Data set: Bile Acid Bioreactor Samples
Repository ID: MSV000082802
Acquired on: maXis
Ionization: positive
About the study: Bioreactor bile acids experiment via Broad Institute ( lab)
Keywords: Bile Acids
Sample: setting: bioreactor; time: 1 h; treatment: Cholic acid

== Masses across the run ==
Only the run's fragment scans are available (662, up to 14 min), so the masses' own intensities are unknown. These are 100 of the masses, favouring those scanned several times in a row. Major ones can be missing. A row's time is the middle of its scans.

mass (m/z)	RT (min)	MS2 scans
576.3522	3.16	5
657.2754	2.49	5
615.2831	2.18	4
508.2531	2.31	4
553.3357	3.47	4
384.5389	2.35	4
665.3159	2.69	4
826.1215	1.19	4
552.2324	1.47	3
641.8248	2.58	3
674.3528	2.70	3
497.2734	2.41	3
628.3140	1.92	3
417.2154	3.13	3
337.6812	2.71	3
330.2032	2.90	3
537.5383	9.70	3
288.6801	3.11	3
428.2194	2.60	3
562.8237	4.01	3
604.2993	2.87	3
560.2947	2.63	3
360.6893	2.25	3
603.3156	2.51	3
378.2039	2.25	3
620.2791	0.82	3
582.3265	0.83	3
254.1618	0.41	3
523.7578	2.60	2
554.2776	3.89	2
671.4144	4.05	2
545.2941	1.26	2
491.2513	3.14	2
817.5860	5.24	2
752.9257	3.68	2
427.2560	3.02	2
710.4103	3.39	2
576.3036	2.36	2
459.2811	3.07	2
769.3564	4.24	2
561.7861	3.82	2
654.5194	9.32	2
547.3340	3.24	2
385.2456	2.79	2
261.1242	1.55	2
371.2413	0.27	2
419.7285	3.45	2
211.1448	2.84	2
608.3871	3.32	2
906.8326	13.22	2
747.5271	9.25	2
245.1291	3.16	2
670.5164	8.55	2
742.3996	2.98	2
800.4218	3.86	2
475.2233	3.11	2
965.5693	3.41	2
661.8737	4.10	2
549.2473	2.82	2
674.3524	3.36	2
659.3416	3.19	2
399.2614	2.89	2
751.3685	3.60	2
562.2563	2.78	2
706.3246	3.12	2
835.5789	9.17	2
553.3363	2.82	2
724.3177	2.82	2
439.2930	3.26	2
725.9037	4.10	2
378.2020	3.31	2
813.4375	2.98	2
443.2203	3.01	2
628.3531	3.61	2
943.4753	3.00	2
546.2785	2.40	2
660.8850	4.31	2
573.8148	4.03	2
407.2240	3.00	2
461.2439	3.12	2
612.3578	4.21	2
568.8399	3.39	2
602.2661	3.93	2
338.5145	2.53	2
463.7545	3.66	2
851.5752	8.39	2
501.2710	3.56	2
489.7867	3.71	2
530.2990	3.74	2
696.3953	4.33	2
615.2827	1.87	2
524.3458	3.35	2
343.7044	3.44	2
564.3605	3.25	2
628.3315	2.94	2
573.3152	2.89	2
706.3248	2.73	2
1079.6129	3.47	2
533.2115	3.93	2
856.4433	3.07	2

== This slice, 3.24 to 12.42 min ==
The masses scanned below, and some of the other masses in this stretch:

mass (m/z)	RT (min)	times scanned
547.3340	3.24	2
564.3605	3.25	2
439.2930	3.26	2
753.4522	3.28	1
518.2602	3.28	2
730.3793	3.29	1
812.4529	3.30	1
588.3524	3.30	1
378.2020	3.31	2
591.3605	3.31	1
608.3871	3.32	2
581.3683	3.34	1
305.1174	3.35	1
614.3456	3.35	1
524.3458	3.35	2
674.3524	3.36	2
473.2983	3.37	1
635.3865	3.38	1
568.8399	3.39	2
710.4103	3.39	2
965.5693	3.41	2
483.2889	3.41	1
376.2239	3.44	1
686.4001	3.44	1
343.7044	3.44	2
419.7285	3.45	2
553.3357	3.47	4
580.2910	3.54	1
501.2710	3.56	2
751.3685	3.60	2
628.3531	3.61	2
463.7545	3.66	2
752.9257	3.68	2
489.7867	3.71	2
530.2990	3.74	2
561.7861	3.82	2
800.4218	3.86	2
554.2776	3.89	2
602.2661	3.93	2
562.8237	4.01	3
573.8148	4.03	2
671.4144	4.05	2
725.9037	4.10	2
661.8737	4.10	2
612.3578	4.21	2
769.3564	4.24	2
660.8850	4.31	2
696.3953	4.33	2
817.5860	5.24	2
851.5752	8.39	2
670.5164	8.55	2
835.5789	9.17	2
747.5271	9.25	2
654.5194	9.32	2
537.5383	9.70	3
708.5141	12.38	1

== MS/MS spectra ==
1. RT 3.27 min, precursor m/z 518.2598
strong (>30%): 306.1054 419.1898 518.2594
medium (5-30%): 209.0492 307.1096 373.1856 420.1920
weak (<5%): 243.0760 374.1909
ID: C23H37N5NaO7+; most likely C23H37N5O7 as [M+Na]+. No structure assigned. Estimated probability 0.82.

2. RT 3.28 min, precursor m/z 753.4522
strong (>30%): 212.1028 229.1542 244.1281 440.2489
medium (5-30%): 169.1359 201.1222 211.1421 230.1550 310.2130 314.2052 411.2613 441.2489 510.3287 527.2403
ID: C35H61N8O10+; most likely C35H60N8O10 as [M+H]+. No structure assigned. Estimated probability 0.80.
Peak assignments: 212.1028 C9H14N3O3+

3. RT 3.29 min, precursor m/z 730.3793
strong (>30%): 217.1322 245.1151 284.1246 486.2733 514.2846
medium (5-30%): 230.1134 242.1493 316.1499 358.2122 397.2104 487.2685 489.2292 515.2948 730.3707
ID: Ranked ion formulas (unconfirmed): C39H56NO12+, score 0.16.

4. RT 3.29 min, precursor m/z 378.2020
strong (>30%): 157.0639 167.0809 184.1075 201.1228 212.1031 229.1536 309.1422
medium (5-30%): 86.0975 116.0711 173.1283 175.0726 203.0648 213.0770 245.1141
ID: By mass alone: 116.0711 C5H10NO2+, 86.0975 C5H12N+. Ranked ion formulas (unconfirmed): C19H28N3O5+, score 0.20.

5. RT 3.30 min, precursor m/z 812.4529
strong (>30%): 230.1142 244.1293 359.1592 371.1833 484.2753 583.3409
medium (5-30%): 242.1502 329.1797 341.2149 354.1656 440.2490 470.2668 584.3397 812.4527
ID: Tentative composition C36H62N9O12+. This scan alone may not settle the call. Estimated probability 0.72.

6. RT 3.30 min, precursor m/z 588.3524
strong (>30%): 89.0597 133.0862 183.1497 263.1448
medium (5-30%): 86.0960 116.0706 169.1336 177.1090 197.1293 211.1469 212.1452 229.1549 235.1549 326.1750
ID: Tentative composition C26H54NO13+. Another ion of the same compound would help confirm this. Estimated probability 0.60.
Peak assignments: 86.0960 C5H12N+ | 89.0597 C4H9O2+ | 116.0706 C5H10NO2+ | 133.0862 C6H13O3+ | 211.1469 C16H19+ | 212.1452 C15H18N+ | 235.1549 C11H23O5+ | 263.1448 C19H19O+

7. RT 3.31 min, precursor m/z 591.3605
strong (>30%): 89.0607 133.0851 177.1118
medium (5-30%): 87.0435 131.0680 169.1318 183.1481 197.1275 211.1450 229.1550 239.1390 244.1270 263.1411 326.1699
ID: [M+H]+ of C26H54O14, probably HO-PEG13-OH, OCCOCCOCCOCCOCCOCCOCCOCCOCCOCCOCCOCCOCCO. Estimated probability 0.85. Class: Organooxygen compounds.
Peak assignments: 87.0435 C4H7O2+ | 89.0607 C4H9O2+ (piece *CCOCCO) | 133.0851 C6H13O3+ (piece *CCOCCOCCO) | 177.1118 C8H17O4+ (piece *CCOCCOCCOCCO) | 263.1411 C19H19O+
Possible structures for C26H54O14 [M+H]+ (probability): 85% HO-PEG13-OH, OCCOCCOCCOCCOCCOCCOCCOCCOCCOCCOCCOCCOCCO | 15% none of these

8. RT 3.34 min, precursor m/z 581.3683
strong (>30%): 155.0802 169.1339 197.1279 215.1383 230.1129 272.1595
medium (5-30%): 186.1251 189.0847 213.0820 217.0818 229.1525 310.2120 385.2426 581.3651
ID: [M+H]+ of C28H48N6O7; a weak lead is CC(C)CC(NC(=O)C(NC(=O)C1CCCN1)C(C)C)C(=O)NCC(=O)N1CCCC1C(=O)NC(C(=O)O)C(C)C or something close to it. Estimated probability 0.51.
Peak assignments: 169.1339 C9H17N2O+ | 197.1279 C10H17N2O2+ | 213.0820 C4H13N4O6+ | 215.1383 C10H19N2O3+ | 229.1525 C11H21N2O3+ | 230.1129 C9H16N3O4+ | 581.3651 precursor
Possible structures for C28H48N6O7 [M+H]+ (probability): 41% CC(C)CC(NC(=O)C(NC(=O)C1CCCN1)C(C)C)C(=O)NCC(=O)N1CCCC1C(=O)NC(C(=O)O)C(C)C | 59% none of these

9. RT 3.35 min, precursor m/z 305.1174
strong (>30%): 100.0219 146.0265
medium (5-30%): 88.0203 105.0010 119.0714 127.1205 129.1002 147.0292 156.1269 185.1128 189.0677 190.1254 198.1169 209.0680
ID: C12H21N2O5S+; most likely C12H20N2O5S as [M+H]+. No structure assigned. Estimated probability 0.84. Class: Carboxylic acids and derivatives. This scan alone may not settle the call.
Peak assignments: 88.0203 C3H6NS+ | 100.0219 C4H6NS+ | 105.0010 C3H5O2S+ | 119.0714 C5H11O3+ | 146.0265 C5H8NO2S+ | 185.1128 C9H17N2S+ | 190.1254 C9H20NOS+

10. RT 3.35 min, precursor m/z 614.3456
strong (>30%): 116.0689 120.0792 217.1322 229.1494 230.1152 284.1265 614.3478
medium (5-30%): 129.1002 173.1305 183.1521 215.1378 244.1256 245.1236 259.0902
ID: By mass alone: 116.0689 C5H10NO2+.

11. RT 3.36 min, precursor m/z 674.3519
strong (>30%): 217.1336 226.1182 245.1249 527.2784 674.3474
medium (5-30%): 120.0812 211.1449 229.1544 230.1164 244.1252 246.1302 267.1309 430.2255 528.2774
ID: [M+H]+ of C32H47N7O9; a weak lead is CC(C)C(NC(=O)C(CO)NC(=O)C(CCC(N)=O)NC(=O)C1CCCN1C(=O)C1CCCN1C(=O)C(N)Cc1ccccc1)C(=O)O or something close to it. Estimated probability 0.70. Class: Polypeptides. This scan alone may not settle the call.
Peak assignments: 120.0812 C8H10N+ | 211.1449 C11H19N2O2+ | 217.1336 C13H17N2O+ | 226.1182 C10H16N3O3+ | 229.1544 C11H21N2O3+ | 244.1252 C5H18N5O6+ | 245.1249 C9H17N4O4+ | 674.3474 precursor

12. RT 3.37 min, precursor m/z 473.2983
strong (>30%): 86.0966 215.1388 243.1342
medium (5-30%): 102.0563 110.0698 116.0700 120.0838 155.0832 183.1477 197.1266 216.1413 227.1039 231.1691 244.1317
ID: C22H41N4O7+; most likely C22H40N4O7 as [M+H]+. No structure assigned. Estimated probability 0.87.
Peak assignments: 86.0966 C5H12N+ | 102.0563 C4H8NO2+ | 110.0698 C5H8N3+ | 116.0700 C5H10NO2+ | 155.0832 C7H11N2O2+ | 183.1477 C10H19N2O+ | 215.1388 C10H19N2O3+ | 227.1039 C10H15N2O4+ | 231.1691 C11H23N2O3+ | 243.1342 C11H19N2O4+

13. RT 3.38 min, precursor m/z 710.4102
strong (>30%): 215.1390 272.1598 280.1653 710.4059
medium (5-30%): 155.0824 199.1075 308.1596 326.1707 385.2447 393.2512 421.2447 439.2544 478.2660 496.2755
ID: [M+H]+ of C33H55N7O10; a weak lead is CC(C)CC(NC(=O)C(NC(=O)C1CCCN1C(=O)C(N)CCC(=O)O)C(C)C)C(=O)NCC(=O)N1CCCC1C(=O)NC(C(=O)O)C(C)C or something close to it. Estimated probability 0.66. Class: Polypeptides.
Peak assignments: 155.0824 C7H11N2O2+ | 199.1075 C9H15N2O3+ | 215.1390 C10H19N2O3+ | 280.1653 C14H22N3O3+ | 710.4059 precursor

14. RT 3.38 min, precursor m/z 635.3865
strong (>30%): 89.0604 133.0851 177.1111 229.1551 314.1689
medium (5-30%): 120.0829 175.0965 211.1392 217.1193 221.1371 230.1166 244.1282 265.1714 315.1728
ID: [M+H]+ of C28H58O15, probably HO-PEG14-OH, OCCOCCOCCOCCOCCOCCOCCOCCOCCOCCOCCOCCOCCOCCO. Estimated probability 0.82.
Peak assignments: 89.0604 C4H9O2+ (piece *CCOCCO) | 133.0851 C6H13O3+ (piece *CCOCCOCCO) | 175.0965 C8H15O4+ | 177.1111 C8H17O4+ (piece *CCOCCOCCOCCO) | 221.1371 C10H21O5+ (piece *CCOCCOCCOCCOCCO)
Possible structures for C28H58O15 [M+H]+ (probability): 82% HO-PEG14-OH, OCCOCCOCCOCCOCCOCCOCCOCCOCCOCCOCCOCCOCCOCCO | 18% none of these

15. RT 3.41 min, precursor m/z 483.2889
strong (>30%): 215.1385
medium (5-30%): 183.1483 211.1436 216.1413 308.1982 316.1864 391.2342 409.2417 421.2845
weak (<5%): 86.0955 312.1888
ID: Ranked ion formulas (unconfirmed): C25H43N2O5S+, score 0.11.

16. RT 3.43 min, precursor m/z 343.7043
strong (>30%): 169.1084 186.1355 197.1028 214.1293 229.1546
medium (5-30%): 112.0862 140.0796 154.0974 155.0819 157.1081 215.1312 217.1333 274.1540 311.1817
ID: No confident match or formula.

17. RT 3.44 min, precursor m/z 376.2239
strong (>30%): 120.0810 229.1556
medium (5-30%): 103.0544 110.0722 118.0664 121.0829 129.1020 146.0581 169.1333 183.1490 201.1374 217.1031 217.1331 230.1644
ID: Tentative composition C20H30N3O4+. Estimated probability 0.55.
Peak assignments: 103.0544 C8H7+ | 110.0722 C5H8N3+ | 118.0664 C8H8N+ | 120.0810 C8H10N+ | 129.1020 C6H13N2O+ | 169.1333 C9H17N2O+ | 183.1490 C10H19N2O+ | 201.1374 C13H17N2+ | 217.1031 C17H13+ | 217.1331 C13H17N2O+ | 229.1556 C11H21N2O3+ | 230.1644 C14H20N3+
Possible structures for C20H29N3O4 [M+H]+ (probability): 15% Phe-Pro-Ile, CCC(C)C(NC(=O)C1CCCN1C(=O)C(N)Cc1ccccc1)C(=O)O | 10% CC(C)C(NC(=O)C1CCN(C(=O)C(N)Cc2ccccc2)CC1)C(=O)O | 75% none of these

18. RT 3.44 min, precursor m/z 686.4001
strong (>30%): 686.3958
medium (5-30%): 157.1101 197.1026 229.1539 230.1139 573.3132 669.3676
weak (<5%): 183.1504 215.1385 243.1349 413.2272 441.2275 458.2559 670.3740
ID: [M+H]+ of C33H51N9O7; a weak lead is CCC(C)C(NC(=O)C1CCCN1C(=O)C(Cc1ccccc1)NC(=O)C1CCCN1C(=O)CNC(=O)C(N)CCCNC(=N)N)C(=O)O or something close to it. Estimated probability 0.60. Class: Polypeptides.
Peak assignments: 183.1504 C10H19N2O+ | 669.3676 C33H49N8O7+ (NH3 lost) | 670.3740 C32H48N9O7+ (CH4 lost) | 686.3958 precursor

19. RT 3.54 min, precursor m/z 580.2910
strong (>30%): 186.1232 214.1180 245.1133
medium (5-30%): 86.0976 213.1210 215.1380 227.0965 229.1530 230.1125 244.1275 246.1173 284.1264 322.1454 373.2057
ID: By mass alone: 86.0976 C5H12N+.

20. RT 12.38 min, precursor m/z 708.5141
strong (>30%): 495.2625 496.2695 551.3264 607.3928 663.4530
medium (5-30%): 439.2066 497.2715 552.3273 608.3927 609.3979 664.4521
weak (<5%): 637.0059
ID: Mass differences fit C2H7N to 663.4530. Ranked ion formulas (unconfirmed): C37H75NO9P+, score 0.13.

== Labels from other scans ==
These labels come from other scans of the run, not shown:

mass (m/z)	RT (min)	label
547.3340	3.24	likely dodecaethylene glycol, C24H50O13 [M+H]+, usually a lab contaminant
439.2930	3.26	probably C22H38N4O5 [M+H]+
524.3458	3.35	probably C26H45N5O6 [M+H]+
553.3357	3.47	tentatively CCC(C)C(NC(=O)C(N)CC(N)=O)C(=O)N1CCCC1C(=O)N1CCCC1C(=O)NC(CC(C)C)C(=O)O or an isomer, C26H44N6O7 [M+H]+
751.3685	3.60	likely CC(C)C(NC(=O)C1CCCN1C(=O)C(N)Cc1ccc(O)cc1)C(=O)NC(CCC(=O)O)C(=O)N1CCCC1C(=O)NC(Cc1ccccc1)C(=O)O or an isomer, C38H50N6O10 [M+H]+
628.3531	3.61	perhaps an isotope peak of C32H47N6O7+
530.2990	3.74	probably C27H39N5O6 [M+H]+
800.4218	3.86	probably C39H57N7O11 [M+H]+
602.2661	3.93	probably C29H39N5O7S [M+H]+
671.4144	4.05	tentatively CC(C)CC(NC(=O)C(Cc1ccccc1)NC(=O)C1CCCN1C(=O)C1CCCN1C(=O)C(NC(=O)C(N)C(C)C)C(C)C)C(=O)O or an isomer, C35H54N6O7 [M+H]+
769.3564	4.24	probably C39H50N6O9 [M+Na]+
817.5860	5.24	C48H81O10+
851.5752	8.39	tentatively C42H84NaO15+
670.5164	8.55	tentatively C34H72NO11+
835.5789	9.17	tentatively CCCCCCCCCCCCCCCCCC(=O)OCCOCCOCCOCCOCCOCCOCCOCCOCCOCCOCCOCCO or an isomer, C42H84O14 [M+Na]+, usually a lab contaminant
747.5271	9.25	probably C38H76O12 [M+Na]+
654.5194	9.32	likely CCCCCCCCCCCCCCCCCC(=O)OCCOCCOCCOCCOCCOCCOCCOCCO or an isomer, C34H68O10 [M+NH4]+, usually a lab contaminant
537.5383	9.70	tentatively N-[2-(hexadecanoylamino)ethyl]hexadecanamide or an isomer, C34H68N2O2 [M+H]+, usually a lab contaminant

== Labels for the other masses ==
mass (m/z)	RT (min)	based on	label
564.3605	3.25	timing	probably [M+NH4]+ of the molecule that gives 547.3340 (likely dodecaethylene glycol), usually a lab contaminant
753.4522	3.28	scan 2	probably C35H60N8O10 [M+H]+
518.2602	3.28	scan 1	probably C23H37N5O7 [M+Na]+
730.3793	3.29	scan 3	no label
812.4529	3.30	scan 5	tentatively C36H62N9O12+
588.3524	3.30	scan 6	tentatively C26H54NO13+
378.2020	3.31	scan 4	no label
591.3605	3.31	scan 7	likely HO-PEG13-OH, C26H54O14 [M+H]+, usually a lab contaminant
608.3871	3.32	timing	probably [M+NH4]+ of the molecule that gives 591.3605 (likely HO-PEG13-OH), usually a lab contaminant
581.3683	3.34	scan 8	tentatively CC(C)CC(NC(=O)C(NC(=O)C1CCCN1)C(C)C)C(=O)NCC(=O)N1CCCC1C(=O)NC(C(=O)O)C(C)C or an isomer, C28H48N6O7 [M+H]+
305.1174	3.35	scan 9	probably C12H20N2O5S [M+H]+
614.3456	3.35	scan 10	no label
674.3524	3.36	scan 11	tentatively CC(C)C(NC(=O)C(CO)NC(=O)C(CCC(N)=O)NC(=O)C1CCCN1C(=O)C1CCCN1C(=O)C(N)Cc1ccccc1)C(=O)O or an isomer, C32H47N7O9 [M+H]+
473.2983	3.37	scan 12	probably C22H40N4O7 [M+H]+
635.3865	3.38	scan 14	likely HO-PEG14-OH, C28H58O15 [M+H]+, usually a lab contaminant
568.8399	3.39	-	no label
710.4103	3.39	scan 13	tentatively CC(C)CC(NC(=O)C(NC(=O)C1CCCN1C(=O)C(N)CCC(=O)O)C(C)C)C(=O)NCC(=O)N1CCCC1C(=O)NC(C(=O)O)C(C)C or an isomer, C33H55N7O10 [M+H]+
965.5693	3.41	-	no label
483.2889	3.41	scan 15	no label
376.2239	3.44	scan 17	tentatively C20H30N3O4+
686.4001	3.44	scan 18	tentatively CCC(C)C(NC(=O)C1CCCN1C(=O)C(Cc1ccccc1)NC(=O)C1CCCN1C(=O)CNC(=O)C(N)CCCNC(=N)N)C(=O)O or an isomer, C33H51N9O7 [M+H]+
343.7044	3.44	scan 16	no label
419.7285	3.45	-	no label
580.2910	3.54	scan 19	no label
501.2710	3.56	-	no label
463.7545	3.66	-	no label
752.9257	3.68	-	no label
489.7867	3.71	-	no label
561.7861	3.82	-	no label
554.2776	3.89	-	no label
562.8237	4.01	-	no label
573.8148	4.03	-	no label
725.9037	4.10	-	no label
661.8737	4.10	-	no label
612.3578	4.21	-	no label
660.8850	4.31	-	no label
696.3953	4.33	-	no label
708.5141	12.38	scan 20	no label

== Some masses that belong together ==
- At 3.24 min, 2 masses probably come from one molecule, likely dodecaethylene glycol (C24H50O13), usually a lab contaminant: 547.3340 [M+H]+ and 564.3605 [M+NH4]+.
- At 3.31 min, 2 masses probably come from one molecule, likely HO-PEG13-OH (C26H54O14), usually a lab contaminant: 591.3605 [M+H]+ and 608.3871 [M+NH4]+.